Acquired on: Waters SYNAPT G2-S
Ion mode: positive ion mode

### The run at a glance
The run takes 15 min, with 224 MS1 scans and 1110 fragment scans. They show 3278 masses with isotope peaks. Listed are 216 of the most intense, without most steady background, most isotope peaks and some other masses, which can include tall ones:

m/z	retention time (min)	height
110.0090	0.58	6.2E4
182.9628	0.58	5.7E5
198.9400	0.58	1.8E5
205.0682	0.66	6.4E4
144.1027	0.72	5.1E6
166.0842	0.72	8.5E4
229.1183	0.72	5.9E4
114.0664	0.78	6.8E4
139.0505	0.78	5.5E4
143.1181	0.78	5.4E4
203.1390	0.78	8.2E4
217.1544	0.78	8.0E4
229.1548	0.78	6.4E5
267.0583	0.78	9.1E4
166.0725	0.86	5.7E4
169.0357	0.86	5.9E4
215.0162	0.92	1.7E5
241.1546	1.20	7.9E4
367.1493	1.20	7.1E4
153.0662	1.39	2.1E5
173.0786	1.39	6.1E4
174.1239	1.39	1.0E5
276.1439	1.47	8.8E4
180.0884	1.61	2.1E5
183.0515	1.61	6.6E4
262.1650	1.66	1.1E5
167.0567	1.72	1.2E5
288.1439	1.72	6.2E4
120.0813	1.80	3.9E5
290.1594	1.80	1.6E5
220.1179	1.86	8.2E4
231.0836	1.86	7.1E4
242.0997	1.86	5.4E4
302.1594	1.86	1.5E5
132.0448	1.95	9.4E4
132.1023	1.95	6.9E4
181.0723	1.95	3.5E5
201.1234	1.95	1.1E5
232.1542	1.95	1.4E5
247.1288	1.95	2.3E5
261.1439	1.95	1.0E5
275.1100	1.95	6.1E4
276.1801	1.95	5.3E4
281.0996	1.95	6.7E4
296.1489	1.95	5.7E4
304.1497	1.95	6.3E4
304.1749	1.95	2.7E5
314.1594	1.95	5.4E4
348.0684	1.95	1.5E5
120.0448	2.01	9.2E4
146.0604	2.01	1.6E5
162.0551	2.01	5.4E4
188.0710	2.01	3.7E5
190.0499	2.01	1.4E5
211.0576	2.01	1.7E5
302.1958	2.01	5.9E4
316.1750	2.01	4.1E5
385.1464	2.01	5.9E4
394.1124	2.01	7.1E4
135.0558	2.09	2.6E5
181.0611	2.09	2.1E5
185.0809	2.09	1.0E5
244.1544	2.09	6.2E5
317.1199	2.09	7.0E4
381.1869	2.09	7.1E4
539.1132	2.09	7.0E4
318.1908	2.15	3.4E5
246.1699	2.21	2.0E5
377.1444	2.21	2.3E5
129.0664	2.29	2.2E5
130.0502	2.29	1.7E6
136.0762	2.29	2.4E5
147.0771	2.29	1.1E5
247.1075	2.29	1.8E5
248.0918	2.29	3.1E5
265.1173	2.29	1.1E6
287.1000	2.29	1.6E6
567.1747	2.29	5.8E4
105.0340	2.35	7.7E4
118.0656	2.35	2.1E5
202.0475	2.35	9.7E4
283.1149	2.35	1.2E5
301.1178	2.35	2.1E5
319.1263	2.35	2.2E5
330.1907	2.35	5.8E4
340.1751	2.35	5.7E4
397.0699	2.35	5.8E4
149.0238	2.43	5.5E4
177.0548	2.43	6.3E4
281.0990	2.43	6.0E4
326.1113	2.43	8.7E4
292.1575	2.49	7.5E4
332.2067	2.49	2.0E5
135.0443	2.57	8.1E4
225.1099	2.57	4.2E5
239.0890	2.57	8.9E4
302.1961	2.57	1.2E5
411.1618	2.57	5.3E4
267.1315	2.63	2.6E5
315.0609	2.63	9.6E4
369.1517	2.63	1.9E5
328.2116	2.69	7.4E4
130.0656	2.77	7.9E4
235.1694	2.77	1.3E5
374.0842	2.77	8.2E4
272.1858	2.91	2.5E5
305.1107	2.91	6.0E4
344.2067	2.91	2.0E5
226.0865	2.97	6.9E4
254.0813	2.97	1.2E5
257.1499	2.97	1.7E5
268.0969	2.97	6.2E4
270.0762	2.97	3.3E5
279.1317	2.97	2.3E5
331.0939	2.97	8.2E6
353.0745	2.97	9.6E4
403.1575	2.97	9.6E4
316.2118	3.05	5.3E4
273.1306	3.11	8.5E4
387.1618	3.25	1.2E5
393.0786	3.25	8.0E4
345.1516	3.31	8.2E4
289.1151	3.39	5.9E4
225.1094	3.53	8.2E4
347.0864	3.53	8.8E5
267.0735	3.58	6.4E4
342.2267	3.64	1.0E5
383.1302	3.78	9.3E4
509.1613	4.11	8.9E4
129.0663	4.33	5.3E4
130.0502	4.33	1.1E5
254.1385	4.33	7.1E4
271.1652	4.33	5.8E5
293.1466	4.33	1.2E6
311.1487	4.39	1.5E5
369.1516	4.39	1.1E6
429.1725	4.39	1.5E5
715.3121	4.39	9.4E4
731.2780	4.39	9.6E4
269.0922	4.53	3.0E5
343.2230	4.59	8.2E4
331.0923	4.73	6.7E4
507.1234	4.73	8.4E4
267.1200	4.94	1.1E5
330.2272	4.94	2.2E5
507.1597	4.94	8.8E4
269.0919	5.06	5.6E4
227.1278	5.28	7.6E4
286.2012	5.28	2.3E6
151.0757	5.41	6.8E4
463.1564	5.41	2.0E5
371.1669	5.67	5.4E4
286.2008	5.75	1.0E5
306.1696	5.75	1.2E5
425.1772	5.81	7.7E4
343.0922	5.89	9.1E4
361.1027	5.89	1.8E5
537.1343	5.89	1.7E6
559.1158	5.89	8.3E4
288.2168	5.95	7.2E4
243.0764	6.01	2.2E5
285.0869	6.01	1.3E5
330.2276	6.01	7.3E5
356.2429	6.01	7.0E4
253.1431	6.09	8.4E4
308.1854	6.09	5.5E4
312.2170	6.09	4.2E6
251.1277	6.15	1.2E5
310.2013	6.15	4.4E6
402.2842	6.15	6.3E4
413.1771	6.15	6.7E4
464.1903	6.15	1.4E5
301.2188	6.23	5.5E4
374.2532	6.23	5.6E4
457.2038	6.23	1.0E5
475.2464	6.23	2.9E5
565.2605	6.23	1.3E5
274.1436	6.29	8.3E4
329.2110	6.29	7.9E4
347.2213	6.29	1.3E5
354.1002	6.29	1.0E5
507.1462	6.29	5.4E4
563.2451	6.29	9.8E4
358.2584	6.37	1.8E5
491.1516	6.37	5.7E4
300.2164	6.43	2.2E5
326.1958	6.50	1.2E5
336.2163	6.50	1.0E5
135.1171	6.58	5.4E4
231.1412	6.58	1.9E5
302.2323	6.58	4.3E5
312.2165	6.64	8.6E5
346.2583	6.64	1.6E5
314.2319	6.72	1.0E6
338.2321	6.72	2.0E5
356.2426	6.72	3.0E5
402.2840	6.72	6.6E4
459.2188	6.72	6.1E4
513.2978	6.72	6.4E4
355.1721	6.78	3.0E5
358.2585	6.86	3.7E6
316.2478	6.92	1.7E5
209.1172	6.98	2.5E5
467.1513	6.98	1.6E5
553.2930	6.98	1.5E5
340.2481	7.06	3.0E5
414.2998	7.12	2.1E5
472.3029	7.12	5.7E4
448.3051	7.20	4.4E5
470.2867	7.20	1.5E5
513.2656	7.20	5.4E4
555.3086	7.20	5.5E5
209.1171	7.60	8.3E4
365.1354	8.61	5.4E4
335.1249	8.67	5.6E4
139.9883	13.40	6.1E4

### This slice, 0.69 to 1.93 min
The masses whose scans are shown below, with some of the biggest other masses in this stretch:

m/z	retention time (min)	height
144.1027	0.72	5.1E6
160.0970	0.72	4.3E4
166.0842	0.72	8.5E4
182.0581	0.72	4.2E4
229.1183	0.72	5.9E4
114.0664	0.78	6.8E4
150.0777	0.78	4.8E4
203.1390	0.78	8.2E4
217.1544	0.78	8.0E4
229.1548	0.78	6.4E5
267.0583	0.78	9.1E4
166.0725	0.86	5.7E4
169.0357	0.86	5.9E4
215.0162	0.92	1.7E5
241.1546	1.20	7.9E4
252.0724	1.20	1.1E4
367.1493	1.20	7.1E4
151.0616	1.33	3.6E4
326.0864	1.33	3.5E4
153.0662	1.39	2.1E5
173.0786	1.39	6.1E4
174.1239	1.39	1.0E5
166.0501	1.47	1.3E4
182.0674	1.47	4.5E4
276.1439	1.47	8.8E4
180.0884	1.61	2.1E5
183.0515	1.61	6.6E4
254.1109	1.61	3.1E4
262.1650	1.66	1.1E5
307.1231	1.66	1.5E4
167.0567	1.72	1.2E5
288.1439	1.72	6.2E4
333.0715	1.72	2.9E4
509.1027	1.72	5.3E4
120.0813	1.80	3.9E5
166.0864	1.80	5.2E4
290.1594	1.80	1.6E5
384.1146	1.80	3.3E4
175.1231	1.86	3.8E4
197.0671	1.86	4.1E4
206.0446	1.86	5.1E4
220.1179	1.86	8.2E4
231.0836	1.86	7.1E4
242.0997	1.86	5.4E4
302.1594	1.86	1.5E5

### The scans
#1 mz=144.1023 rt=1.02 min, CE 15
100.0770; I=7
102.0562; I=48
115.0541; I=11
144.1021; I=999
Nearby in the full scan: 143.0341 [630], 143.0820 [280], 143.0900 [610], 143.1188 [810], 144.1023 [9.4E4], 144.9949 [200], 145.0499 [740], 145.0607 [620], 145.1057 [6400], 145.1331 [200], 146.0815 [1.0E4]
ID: The ion is C7H14NO2+. (p = 0.96).
Peak formulas, by exact mass: m/z 100.0770 C5H10NO+ (loss of C2H4O); m/z 102.0562 C4H8NO2+ (loss of C3H6); m/z 144.1021 C7H14NO2+ (precursor)

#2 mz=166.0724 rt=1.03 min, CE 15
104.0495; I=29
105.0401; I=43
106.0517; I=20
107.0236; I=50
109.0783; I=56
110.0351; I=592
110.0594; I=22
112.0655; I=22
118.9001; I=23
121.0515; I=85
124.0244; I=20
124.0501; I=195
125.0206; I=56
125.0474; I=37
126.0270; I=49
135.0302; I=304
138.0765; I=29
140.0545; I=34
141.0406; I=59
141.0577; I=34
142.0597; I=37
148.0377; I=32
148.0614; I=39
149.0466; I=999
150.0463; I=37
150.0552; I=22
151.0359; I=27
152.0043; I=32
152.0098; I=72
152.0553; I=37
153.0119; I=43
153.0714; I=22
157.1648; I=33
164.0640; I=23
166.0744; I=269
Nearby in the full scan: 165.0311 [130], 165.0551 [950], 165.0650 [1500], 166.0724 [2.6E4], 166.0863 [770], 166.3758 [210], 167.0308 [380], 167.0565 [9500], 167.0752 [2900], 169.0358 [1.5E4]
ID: C6H8N5O+; most likely C6H7N5O as [M+H]+. No structure assigned. (p = 0.96). Class: Imidazopyrimidines.
Peak formulas, by exact mass: m/z 107.0236 C5H3N2O+ (loss of CH5N3); m/z 110.0351 C4H4N3O+ (loss of C2H4N2); m/z 121.0515 C5H5N4+ (loss of CH3NO); m/z 124.0501 C5H6N3O+ (loss of CH2N2); m/z 135.0302 C5H3N4O+ (loss of CH5N); m/z 149.0466 C6H5N4O+ (loss of NH3); m/z 166.0744 C6H8N5O+ (precursor)
Ranked candidates for C6H7N5O [M+H]+: 28% 1-Methylguanine, Cn1c(N)nc2nc[nH]c2c1=O; 6% 7-MeG, Cn1cnc2nc(N)nc(O)c21; 5% 2-amino-9-methanidyl-1,9-dihydropurin-9-ium-6-one, [CH2-][NH+]1C=Nc2c1nc(N)[nH]c2=O; 61% not listed

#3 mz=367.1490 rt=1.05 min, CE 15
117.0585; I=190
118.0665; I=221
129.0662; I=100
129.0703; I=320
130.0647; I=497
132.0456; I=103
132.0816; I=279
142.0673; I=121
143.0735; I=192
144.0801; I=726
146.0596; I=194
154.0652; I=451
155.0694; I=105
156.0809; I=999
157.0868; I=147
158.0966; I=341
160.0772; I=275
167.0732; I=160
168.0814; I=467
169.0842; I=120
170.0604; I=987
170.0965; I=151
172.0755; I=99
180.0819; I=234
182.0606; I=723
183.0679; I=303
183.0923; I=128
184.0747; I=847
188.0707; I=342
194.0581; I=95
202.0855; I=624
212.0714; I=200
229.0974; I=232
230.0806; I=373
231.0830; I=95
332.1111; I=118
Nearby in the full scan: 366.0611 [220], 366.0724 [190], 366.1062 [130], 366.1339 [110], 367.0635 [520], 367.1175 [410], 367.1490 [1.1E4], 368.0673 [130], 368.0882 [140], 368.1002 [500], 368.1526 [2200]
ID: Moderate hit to 1-beta-D-Glucopyranosyl-L-tryptophan, c1ccc2c(CC(N)C(=O)O)cn(C3OC(CO)C(O)C(O)C3O)c2c1; C17H22N2O7 as [M+H]+. The formula is firmer than the structure. Compound class: Nucleoside and nucleotide analogues.
Peak formulas, by exact mass: m/z 118.0665 C8H8N+; m/z 129.0662 C5H9N2O2+; m/z 129.0703 C10H9+; m/z 130.0647 C9H8N+; m/z 132.0816 C9H10N+; m/z 144.0801 C10H10N+; m/z 146.0596 C9H8NO+; m/z 156.0809 C11H10N+; m/z 158.0966 C11H12N+; m/z 160.0772 C10H10NO+; m/z 168.0814 C12H10N+; m/z 170.0604 C11H8NO+; m/z 170.0965 C12H12N+; m/z 180.0819 C13H10N+; m/z 182.0606 C12H8NO+; m/z 183.0923 C12H11N2+; m/z 184.0747 C12H10NO+; m/z 188.0707 C11H10NO2+; m/z 202.0855 C12H12NO2+; m/z 229.0974 C13H13N2O2+; m/z 230.0806 C13H12NO3+; m/z 332.1111 C17H18NO6+ (loss of H2O + NH3)

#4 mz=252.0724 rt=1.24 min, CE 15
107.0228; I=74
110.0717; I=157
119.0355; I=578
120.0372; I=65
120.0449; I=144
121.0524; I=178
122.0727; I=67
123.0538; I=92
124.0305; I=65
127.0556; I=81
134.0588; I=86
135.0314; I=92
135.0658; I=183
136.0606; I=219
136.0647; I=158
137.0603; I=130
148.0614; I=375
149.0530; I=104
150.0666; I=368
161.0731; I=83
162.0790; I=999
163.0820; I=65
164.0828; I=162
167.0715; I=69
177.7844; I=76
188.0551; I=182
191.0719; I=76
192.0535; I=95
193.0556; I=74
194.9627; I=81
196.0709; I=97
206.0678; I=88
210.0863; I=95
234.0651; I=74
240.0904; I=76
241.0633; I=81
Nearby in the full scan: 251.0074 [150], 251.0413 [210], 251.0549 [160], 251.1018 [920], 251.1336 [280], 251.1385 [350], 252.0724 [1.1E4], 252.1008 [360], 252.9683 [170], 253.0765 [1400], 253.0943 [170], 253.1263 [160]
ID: C9H10N5O4+; most likely C9H9N5O4 as [M+H]+. No structure assigned. (p = 0.75).
Peak formulas, by exact mass: m/z 110.0717 C5H8N3+; m/z 119.0355 C5H3N4+; m/z 120.0449 C7H6NO+; m/z 135.0658 C6H7N4+; m/z 150.0666 C7H8N3O+; m/z 162.0790 C7H8N5+ (loss of C2H2O4); m/z 164.0828 C8H10N3O+ (loss of CN2O3); m/z 196.0709 C8H10N3O3+ (loss of CN2O); m/z 206.0678 C8H8N5O2+ (loss of CH2O2)
Ranked candidates for C9H9N5O4 [M+H]+: 38% 2-(9H-purin-6-ylamino)butanedioic acid, O=C(O)CC(Nc1ncnc2[nH]cnc12)C(=O)O; 4% 2-([1,2,4]triazolo[4,3-a]pyrazin-8-ylamino)butanedioic acid, O=C(O)CC(Nc1nccn2cnnc12)C(=O)O; 58% not listed

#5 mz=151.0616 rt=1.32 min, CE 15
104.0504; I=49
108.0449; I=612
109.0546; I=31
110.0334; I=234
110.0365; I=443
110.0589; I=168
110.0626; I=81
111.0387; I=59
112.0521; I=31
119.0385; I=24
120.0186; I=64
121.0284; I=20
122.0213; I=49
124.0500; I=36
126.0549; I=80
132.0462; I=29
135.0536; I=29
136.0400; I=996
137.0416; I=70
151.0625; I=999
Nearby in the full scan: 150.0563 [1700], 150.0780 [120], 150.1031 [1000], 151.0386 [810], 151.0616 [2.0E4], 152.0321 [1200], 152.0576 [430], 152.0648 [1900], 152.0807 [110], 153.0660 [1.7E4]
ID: Best ion formula, uncertain: C6H7N4O+. A better scan would help confirm this.

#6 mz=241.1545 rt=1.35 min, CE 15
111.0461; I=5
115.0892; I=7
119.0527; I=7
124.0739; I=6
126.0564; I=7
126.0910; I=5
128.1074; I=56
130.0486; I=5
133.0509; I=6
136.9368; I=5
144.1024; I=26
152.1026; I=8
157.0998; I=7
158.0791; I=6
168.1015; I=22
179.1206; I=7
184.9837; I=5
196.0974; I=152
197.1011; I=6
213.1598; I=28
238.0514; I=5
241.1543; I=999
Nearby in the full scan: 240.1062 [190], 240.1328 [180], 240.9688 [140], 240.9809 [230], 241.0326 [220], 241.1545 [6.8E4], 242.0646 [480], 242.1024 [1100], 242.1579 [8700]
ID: The ion is C12H21N2O3+. (p = 0.95).
Peak formulas, by exact mass: m/z 126.0564 C6H8NO2+; m/z 128.1074 C7H14NO+; m/z 144.1024 C7H14NO2+ (loss of C5H7NO); m/z 168.1015 C9H14NO2+ (loss of C3H7NO); m/z 196.0974 C10H14NO3+ (loss of C2H7N); m/z 213.1598 C11H21N2O2+ (loss of CO); m/z 241.1543 C12H21N2O3+ (precursor)

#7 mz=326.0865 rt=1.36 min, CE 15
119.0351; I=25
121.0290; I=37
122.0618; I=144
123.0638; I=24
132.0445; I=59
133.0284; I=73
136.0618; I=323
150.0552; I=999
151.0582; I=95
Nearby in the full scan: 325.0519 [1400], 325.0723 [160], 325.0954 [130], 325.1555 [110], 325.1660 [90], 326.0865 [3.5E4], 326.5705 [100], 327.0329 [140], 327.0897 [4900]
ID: C14H16NO8+; most likely C14H15NO8 as [M+H]+. No structure assigned. (p = 0.91). Class: Organooxygen compounds.
Peak formulas, by exact mass: m/z 132.0445 C8H6NO+; m/z 133.0284 C8H5O2+; m/z 136.0618 C4H10NO4+; m/z 150.0552 C8H8NO2+

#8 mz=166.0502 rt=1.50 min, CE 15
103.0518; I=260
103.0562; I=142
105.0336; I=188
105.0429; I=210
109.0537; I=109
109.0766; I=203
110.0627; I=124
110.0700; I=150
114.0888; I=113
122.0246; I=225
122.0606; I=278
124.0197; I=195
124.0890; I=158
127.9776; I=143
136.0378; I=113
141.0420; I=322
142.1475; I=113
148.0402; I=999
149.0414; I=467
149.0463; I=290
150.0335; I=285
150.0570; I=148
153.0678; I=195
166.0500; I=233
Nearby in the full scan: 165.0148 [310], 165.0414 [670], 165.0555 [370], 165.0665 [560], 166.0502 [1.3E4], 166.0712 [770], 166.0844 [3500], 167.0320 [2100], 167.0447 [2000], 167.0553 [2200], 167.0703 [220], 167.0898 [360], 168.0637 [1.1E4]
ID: Best ion formula, uncertain: C8H8NO3+.

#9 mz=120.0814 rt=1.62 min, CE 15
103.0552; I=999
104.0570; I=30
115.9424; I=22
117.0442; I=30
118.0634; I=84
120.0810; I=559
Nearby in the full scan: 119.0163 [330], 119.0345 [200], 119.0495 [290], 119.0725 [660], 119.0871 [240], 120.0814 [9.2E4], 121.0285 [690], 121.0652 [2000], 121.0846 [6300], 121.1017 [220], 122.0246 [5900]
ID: The ion is C8H10N+. (p = 1.00).
Peak formulas, by exact mass: m/z 103.0552 C8H7+ (loss of NH3); m/z 120.0810 C8H10N+ (precursor)

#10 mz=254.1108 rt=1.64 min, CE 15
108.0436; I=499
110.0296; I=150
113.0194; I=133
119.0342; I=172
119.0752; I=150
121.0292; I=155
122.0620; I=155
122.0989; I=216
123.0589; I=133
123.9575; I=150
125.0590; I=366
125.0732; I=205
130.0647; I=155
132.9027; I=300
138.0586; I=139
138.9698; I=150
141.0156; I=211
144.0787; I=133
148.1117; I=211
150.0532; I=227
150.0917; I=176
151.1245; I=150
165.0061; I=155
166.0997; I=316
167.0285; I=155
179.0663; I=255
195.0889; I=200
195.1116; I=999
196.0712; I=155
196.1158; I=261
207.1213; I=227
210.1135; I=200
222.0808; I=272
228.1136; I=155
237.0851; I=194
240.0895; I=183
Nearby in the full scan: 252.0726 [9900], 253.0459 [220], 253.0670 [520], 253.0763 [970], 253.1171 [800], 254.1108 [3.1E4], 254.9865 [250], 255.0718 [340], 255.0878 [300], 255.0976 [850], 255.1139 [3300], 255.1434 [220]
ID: Precursor loses NH3 to 237.0851.

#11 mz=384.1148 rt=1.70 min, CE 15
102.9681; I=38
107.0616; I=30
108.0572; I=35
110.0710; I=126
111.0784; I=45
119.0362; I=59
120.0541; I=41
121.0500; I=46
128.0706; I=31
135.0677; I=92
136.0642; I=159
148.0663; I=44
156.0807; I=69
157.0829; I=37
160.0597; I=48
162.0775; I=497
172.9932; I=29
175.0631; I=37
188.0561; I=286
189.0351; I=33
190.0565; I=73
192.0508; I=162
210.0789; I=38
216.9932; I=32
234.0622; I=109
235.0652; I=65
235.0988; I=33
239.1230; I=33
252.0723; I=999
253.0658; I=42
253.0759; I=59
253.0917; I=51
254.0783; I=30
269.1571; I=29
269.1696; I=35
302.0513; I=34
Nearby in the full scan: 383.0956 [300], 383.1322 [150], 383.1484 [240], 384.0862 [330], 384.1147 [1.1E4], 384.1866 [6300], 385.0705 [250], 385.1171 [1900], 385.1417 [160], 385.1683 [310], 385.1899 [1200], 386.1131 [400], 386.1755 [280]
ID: Tentative: S-N6-succinyladenosine (C14H17N5O8, [M+H]+), O=C(O)CC(Nc1ncnc2c1ncn2C1OC(CO)C(O)C1O)C(=O)O, or a close isomer. Compound class: Purine nucleosides.
Peak formulas, by exact mass: m/z 119.0362 C5H3N4+

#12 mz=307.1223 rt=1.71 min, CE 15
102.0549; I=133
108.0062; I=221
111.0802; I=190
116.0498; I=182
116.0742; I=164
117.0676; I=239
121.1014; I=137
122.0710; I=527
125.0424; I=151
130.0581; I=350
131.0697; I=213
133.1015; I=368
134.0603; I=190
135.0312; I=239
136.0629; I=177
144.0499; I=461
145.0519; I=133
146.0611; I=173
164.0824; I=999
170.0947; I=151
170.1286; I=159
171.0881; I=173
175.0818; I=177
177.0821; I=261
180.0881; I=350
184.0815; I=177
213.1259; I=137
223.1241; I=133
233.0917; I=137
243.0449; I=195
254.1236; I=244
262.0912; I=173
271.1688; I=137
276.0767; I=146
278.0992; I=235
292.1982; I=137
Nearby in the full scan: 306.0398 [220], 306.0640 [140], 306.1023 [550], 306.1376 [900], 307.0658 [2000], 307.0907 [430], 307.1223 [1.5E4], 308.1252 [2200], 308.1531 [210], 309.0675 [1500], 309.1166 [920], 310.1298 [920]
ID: Precursor loses C5H8O4 to 175.0818. Small ions: 133.1015 C10H13+, 121.1014 C9H13+, 116.0498 C8H6N+, 102.0549 C4H8NO2+.

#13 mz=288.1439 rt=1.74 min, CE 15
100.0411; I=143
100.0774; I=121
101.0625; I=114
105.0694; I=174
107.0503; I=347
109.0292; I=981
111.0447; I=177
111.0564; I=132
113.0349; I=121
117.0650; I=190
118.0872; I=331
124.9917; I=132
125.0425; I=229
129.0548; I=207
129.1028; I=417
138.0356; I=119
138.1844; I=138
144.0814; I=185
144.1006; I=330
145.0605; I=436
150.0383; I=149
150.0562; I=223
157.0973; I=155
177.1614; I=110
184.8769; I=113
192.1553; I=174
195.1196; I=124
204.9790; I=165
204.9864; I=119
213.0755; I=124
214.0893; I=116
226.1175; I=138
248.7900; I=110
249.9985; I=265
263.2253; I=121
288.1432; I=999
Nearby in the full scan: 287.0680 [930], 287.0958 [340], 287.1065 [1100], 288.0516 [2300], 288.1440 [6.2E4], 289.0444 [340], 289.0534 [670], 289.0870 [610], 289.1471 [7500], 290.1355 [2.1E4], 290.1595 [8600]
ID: Small ions: 144.0814 C10H10N+, 118.0872 C5H12NO2+, 117.0650 C4H9N2O2+, 111.0564 C5H7N2O+, 107.0503 C7H7O+.

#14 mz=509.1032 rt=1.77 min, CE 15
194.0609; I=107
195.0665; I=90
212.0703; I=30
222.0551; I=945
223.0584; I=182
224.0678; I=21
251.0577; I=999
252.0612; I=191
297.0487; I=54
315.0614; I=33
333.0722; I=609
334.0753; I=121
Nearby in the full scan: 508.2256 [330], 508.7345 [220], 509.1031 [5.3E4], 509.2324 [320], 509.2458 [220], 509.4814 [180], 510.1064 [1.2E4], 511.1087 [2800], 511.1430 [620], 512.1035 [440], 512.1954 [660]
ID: Precursor loses C6H8O6 to 333.0722. Tentative formulas, best first: C21H21N2O13+, score 0.32.

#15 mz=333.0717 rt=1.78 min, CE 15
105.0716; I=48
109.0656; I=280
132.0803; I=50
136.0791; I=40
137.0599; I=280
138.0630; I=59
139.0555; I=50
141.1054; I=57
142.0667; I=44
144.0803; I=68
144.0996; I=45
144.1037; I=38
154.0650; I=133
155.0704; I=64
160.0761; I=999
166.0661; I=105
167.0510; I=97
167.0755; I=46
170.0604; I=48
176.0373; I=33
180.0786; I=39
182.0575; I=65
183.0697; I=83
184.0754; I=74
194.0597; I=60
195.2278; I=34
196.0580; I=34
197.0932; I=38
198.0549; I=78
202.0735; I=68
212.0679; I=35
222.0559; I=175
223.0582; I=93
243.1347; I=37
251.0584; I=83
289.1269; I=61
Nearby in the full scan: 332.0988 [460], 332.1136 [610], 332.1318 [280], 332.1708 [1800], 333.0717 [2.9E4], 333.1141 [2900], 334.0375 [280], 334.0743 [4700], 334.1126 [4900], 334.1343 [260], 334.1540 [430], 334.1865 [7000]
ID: Precursor ion composition C15H13N2O7+; no structure assigned.
Peak formulas, by exact mass: m/z 109.0656 C7H9O+; m/z 132.0803 C9H10N+; m/z 137.0599 C8H9O2+; m/z 139.0555 C11H7+; m/z 144.0803 C10H10N+; m/z 154.0650 C11H8N+; m/z 160.0761 C10H10NO+; m/z 166.0661 C12H8N+; m/z 170.0604 C11H8NO+; m/z 184.0754 C12H10NO+; m/z 194.0597 C13H8NO+; m/z 198.0549 C12H8NO2+; m/z 222.0559 C14H8NO2+

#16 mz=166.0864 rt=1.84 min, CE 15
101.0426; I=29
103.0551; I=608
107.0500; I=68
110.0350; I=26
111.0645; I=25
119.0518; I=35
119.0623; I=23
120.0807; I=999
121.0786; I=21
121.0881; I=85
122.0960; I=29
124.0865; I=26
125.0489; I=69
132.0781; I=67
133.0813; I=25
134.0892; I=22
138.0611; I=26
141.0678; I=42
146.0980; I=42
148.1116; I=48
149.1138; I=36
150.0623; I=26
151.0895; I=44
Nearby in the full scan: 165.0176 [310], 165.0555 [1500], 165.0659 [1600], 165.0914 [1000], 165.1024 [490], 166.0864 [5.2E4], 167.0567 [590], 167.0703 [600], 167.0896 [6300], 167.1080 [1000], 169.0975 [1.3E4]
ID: C9H12NO2+; most likely C9H11NO2 as [M+H]+. No structure assigned. (p = 0.90).
Peak formulas, by exact mass: m/z 103.0551 C8H7+ (loss of CH5NO2); m/z 107.0500 C7H7O+ (loss of C2H5NO); m/z 120.0807 C8H10N+ (loss of CH2O2)
Ranked candidates for C9H11NO2 [M+H]+: 25% Phenylalanine, NC(Cc1ccccc1)C(=O)O; 75% not listed

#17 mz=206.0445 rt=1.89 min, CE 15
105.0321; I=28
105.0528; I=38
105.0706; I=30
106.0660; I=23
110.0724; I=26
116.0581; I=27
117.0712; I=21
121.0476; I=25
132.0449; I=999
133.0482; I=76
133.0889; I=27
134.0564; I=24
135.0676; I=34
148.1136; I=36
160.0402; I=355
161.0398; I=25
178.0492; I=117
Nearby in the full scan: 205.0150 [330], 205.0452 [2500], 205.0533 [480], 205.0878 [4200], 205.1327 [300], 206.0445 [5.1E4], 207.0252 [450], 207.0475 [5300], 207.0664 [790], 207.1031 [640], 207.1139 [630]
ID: The ion is C10H8NO4+. A better scan would help confirm this. (p = 0.97).
Peak formulas, by exact mass: m/z 132.0449 C8H6NO+ (loss of C2H2O3); m/z 160.0402 C9H6NO2+ (loss of CH2O2); m/z 178.0492 C9H8NO3+ (loss of CO)
Ranked candidates for C10H7NO4 [M+H]+: 23% xanthurenic acid, O=C(O)c1cc(O)c2cccc(O)c2n1; 4% 3-hydroxykynurenic acid, O=C(O)c1[nH]c2ccccc2c(=O)c1O; 73% not listed

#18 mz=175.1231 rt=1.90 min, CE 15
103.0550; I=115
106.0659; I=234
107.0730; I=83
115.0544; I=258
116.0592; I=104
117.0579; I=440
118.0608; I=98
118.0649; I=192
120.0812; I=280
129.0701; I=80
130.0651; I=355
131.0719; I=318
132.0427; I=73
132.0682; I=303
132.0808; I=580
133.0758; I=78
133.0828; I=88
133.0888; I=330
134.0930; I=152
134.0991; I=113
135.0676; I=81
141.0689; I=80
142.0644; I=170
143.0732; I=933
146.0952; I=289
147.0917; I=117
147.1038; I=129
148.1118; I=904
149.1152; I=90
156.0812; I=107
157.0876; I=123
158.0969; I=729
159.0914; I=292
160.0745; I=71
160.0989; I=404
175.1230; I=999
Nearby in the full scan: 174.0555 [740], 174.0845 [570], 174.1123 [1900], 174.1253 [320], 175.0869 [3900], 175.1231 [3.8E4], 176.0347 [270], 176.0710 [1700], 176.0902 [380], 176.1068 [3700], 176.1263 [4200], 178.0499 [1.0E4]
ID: C11H15N2+; most likely C11H14N2 as [M+H]+. No structure assigned. (p = 0.85).
Peak formulas, by exact mass: m/z 103.0550 C8H7+ (loss of C3H8N2); m/z 106.0659 C7H8N+ (loss of C4H7N); m/z 115.0544 C9H7+ (loss of C2H8N2); m/z 118.0649 C8H8N+ (loss of C3H7N); m/z 120.0812 C8H10N+ (loss of C3H5N); m/z 129.0701 C10H9+ (loss of CH6N2); m/z 130.0651 C9H8N+ (loss of C2H7N); m/z 132.0808 C9H10N+ (loss of C2H5N); m/z 133.0758 C8H9N2+ (loss of C3H6); m/z 146.0952 C10H12N+ (loss of CH3N); m/z 147.0917 C9H11N2+ (loss of C2H4); m/z 148.1118 C10H14N+ (loss of HCN); m/z 158.0969 C11H12N+ (loss of NH3); m/z 159.0914 C10H11N2+ (loss of CH4); m/z 175.1230 C11H15N2+ (precursor)

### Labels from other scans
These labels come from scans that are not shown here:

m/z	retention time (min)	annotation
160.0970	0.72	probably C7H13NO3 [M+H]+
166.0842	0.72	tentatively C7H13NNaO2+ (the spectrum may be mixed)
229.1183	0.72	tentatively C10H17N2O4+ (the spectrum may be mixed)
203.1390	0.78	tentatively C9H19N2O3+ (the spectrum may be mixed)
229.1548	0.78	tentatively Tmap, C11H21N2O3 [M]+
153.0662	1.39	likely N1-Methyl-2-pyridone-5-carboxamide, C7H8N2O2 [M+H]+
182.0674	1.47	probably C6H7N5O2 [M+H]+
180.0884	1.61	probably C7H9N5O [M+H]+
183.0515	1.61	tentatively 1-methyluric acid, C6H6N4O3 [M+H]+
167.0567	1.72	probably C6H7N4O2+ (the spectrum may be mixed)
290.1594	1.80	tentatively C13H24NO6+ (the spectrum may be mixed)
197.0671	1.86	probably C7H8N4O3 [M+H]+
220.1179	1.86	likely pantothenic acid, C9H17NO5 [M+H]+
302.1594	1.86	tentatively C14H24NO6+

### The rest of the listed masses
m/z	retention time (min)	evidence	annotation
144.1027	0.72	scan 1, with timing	probably [M+H]+ of the molecule that gives 166.0842 (tentatively C7H13NO2)
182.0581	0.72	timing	probably [M+K]+ of the molecule that gives 166.0842 (tentatively C7H13NO2)
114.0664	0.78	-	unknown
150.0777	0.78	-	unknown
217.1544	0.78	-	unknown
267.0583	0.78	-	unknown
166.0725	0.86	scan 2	probably C6H7N5O [M+H]+
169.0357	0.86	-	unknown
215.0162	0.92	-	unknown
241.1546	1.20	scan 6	C12H21N2O3+
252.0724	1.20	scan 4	probably C9H9N5O4 [M+H]+
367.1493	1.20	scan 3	tentatively 1-beta-D-Glucopyranosyl-L-tryptophan or an isomer, C17H22N2O7 [M+H]+
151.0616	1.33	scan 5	tentatively C6H7N4O+
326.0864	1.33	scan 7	probably C14H15NO8 [M+H]+
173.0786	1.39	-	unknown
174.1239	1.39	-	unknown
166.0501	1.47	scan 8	tentatively C8H8NO3+
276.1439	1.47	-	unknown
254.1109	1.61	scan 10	unknown
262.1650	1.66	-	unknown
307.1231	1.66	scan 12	unknown
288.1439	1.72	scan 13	unknown
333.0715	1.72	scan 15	C15H13N2O7+
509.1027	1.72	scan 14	unknown
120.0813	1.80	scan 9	C8H10N+
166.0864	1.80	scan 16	probably C9H11NO2 [M+H]+
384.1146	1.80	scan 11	tentatively S-N6-succinyladenosine or an isomer, C14H17N5O8 [M+H]+
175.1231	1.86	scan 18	probably C11H14N2 [M+H]+
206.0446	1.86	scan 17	probably C10H8NO4+
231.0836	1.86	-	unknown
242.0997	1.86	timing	probably [M+Na]+ of the molecule that gives 220.1179 (likely pantothenic acid)

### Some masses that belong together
- At 0.72 min, 3 masses probably come from one molecule, C7H13NO2: 166.0842 [M+Na]+, 144.1027 [M+H]+ and 182.0581 [M+K]+.
- At 1.86 min, 2 masses probably come from one molecule, likely pantothenic acid (C9H17NO5): 220.1179 [M+H]+ and 242.0997 [M+Na]+.